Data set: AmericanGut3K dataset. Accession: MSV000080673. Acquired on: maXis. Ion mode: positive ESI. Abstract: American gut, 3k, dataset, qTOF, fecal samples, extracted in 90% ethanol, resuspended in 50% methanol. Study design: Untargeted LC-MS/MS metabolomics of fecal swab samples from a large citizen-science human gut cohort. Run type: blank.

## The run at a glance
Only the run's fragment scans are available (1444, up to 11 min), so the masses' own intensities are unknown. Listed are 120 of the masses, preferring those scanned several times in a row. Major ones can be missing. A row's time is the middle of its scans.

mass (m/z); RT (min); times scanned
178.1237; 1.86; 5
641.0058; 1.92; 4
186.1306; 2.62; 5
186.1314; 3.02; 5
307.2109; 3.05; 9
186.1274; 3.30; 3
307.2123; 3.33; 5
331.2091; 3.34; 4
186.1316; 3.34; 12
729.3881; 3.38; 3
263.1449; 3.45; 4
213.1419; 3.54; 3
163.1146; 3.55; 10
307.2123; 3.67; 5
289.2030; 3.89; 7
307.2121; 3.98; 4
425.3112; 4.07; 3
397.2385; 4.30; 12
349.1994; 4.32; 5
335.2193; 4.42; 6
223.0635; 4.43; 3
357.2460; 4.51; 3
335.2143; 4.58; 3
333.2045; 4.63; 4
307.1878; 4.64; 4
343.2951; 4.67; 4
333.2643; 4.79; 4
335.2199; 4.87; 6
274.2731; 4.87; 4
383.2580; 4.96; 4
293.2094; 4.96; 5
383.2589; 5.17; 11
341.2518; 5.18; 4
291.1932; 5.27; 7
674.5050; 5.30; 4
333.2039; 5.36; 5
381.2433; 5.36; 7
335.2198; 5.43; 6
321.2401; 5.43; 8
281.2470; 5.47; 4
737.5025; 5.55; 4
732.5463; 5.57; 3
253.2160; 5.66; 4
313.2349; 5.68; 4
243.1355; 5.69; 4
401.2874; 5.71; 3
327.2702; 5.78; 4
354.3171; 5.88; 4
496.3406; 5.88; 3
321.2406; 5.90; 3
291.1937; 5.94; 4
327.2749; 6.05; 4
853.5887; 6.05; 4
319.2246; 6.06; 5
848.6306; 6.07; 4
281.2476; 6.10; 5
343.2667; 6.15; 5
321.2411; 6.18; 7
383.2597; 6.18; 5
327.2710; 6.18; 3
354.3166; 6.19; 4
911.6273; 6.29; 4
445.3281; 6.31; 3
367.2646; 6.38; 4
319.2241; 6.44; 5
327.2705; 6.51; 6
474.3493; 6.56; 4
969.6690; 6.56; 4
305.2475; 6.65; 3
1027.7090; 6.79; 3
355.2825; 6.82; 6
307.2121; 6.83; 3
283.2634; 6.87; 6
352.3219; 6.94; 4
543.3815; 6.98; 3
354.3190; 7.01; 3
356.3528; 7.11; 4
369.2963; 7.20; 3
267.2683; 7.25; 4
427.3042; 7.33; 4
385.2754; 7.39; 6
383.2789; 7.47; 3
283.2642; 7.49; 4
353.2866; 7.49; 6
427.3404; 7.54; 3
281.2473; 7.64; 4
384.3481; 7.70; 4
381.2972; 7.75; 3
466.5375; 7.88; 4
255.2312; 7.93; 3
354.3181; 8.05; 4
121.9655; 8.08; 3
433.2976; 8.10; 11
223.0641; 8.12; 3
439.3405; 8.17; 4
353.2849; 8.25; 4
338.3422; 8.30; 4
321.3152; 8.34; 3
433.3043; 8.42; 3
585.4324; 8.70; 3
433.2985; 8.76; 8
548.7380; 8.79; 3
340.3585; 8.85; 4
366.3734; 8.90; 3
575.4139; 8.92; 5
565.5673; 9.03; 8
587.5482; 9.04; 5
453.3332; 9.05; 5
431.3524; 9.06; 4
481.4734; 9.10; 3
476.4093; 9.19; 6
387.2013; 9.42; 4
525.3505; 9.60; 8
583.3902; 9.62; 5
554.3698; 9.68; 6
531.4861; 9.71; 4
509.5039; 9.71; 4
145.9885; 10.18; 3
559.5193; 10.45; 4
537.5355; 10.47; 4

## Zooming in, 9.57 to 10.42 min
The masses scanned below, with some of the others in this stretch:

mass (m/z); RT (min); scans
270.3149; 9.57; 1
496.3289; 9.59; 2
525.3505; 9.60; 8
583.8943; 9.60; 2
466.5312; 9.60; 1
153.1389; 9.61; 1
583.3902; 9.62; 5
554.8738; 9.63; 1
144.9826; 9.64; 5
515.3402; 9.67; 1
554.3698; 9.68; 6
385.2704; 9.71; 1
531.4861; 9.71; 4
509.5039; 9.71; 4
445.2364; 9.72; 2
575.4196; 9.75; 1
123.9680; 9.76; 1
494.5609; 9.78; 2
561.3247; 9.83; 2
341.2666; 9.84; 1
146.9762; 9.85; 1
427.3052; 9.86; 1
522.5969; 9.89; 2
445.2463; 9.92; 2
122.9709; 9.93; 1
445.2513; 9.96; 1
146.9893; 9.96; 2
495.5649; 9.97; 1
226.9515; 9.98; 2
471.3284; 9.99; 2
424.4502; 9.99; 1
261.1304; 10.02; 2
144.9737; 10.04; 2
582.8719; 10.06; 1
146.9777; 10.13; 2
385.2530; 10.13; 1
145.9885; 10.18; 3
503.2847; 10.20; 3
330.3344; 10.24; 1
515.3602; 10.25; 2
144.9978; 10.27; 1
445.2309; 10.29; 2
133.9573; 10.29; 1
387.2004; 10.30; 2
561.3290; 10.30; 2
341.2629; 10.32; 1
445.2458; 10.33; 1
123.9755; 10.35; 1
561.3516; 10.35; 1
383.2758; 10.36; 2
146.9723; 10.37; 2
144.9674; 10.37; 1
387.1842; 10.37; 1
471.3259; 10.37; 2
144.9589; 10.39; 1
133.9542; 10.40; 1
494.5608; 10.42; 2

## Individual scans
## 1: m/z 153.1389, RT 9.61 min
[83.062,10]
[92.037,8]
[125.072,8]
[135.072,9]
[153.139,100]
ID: Tentative composition C9H17N2+.

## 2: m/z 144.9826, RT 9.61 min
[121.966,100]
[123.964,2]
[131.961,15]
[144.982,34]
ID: Reads as inorganic or metal-containing ion. Estimated probability 0.80.

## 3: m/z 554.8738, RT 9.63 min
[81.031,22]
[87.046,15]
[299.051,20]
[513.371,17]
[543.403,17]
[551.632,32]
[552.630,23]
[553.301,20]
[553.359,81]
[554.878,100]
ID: No confident match or formula.

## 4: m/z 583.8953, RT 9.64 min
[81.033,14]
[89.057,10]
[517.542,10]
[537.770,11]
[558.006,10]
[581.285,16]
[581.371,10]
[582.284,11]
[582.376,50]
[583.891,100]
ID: No annotation.

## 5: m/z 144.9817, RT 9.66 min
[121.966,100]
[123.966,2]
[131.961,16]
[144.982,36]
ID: Reads as inorganic or metal-containing ion. Estimated probability 0.80.

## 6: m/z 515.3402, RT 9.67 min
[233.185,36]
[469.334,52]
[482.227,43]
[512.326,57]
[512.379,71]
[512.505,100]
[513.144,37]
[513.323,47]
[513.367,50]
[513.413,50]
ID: Neutral losses: CH2O2 to 469.334.

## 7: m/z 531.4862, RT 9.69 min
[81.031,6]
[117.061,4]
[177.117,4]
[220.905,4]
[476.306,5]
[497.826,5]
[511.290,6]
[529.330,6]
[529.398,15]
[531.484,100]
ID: Ion formula C32H64N2NaO2+; adduct and structure open. Another ion of the same compound would help confirm this.

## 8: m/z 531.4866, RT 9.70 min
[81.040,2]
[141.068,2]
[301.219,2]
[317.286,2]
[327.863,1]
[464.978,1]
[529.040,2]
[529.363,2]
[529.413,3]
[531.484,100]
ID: Ion formula C32H64N2NaO2+; adduct and structure open. Another ion of the same compound would help confirm this.

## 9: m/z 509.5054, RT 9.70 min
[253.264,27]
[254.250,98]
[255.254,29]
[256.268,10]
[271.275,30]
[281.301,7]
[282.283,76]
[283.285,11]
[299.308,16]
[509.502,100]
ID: Tentative composition C32H65N2O2+. A better scan would help confirm this.

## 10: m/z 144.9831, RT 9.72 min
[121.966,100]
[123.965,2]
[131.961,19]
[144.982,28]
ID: Reads as inorganic or metal-containing ion. Estimated probability 0.80.

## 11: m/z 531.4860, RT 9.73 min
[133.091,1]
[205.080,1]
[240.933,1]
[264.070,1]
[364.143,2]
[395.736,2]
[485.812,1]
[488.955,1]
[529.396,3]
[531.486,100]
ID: Tentative composition C32H64N2NaO2+. Another ion of the same compound would help confirm this.

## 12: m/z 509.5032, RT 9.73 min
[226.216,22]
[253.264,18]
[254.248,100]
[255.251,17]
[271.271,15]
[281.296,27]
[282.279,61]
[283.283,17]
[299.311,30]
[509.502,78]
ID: Tentative composition C32H65N2O2+. A better scan would help confirm this. Estimated probability 0.78.
Peaks: 509.502 precursor; 282.279 C18H36NO+; 281.296 C18H37N2+; 254.248 C16H32NO+; 253.264 C16H33N2+; 226.216 C14H28NO+
Structure candidates for C32H64N2O2 [M+H]+, most likely first: N-[2-(tetradecanoylamino)ethyl]hexadecanamide, CCCCCCCCCCCCCCCC(=O)NCCNC(=O)CCCCCCCCCCCCC: 11%; N-[4-(tetradecanoylamino)butyl]tetradecanamide, CCCCCCCCCCCCCC(=O)NCCCCNC(=O)CCCCCCCCCCCCC: 3%; none of these: 86%

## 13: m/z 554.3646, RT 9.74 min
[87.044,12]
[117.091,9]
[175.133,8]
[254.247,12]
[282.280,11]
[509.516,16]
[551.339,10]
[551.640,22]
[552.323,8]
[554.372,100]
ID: Fragments with one fitting formula: 117.091 C6H13O2+, 87.044 C4H7O2+.

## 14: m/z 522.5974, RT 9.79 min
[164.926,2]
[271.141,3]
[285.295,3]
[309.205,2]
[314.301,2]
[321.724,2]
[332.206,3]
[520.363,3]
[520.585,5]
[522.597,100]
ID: Ion formula C36H76N+; adduct and structure open.

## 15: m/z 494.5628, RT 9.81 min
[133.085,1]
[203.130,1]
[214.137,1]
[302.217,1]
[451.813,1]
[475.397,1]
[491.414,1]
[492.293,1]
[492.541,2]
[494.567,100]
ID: Tentative composition C34H72N+. A better scan would help confirm this.

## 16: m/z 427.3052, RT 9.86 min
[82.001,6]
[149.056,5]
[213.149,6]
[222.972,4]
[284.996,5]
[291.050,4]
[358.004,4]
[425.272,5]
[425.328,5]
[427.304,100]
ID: Tentative composition C25H39N4O2+. A better scan would help confirm this.

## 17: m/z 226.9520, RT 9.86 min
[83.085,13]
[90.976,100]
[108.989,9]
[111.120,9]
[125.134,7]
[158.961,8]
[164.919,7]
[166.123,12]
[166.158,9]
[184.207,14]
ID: Reads as salt cluster ion. A better scan would help confirm this. Estimated probability 0.95.

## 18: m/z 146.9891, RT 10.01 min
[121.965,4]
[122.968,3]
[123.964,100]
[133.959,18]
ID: Reads as inorganic or metal-containing ion. Estimated probability 0.80.

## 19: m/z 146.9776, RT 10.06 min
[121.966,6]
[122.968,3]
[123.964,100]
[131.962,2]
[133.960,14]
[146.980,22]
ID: Reads as inorganic or metal-containing ion. Estimated probability 0.80.

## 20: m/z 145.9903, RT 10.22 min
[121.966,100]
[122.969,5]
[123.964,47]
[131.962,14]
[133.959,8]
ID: Reads as inorganic or metal-containing ion. Estimated probability 0.80.

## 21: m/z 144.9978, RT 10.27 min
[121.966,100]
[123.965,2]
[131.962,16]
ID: Reads as inorganic or metal-containing ion. Estimated probability 0.80.

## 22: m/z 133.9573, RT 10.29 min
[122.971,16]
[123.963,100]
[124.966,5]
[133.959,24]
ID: Reads as inorganic or metal-containing ion. Estimated probability 0.80.

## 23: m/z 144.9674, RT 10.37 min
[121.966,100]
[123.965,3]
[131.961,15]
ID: Reads as inorganic or metal-containing ion. Estimated probability 0.80.

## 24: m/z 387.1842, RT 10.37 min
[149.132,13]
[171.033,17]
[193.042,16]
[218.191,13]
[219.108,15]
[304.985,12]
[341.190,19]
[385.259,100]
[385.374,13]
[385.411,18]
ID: Fragments with one fitting formula: 149.132 C11H17+.

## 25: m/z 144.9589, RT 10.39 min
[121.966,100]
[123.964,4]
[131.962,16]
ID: Reads as inorganic or metal-containing ion. Estimated probability 0.80.

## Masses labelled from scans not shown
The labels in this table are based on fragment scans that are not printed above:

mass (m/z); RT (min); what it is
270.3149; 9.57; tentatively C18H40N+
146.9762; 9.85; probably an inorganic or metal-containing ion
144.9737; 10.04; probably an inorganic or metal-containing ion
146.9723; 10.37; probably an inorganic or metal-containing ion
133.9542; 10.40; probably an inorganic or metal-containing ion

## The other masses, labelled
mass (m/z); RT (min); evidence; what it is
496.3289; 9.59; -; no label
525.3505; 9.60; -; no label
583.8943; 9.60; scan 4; no label
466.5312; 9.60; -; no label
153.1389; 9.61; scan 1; tentatively C9H17N2+
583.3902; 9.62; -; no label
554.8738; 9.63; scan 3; no label
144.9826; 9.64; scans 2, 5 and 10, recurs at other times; probably an inorganic or metal-containing ion (perhaps background, or a peak's tail)
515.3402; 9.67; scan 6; no label
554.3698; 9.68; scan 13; no label
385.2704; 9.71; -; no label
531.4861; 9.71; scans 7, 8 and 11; probably C32H64N2NaO2+
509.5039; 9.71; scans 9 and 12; tentatively C32H65N2O2+
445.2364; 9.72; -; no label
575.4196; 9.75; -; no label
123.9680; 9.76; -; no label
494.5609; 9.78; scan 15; tentatively C34H72N+
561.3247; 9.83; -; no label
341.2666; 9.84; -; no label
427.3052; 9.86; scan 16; tentatively C25H39N4O2+
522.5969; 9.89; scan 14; probably C36H76N+
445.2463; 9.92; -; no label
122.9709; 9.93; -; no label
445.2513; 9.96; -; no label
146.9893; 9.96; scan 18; probably an inorganic or metal-containing ion
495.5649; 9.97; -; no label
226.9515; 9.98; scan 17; probably a salt cluster ion
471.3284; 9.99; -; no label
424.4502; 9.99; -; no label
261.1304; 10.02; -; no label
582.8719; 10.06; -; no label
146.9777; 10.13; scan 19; probably an inorganic or metal-containing ion
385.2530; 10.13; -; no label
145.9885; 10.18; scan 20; probably an inorganic or metal-containing ion
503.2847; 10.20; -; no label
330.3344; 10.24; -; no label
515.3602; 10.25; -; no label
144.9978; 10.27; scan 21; probably an inorganic or metal-containing ion
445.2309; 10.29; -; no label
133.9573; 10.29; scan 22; probably an inorganic or metal-containing ion
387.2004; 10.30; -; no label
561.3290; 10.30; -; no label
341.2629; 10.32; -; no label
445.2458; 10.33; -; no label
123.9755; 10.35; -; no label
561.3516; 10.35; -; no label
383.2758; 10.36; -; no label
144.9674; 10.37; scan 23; probably an inorganic or metal-containing ion
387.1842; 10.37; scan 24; no label
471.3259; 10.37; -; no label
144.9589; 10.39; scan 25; probably an inorganic or metal-containing ion
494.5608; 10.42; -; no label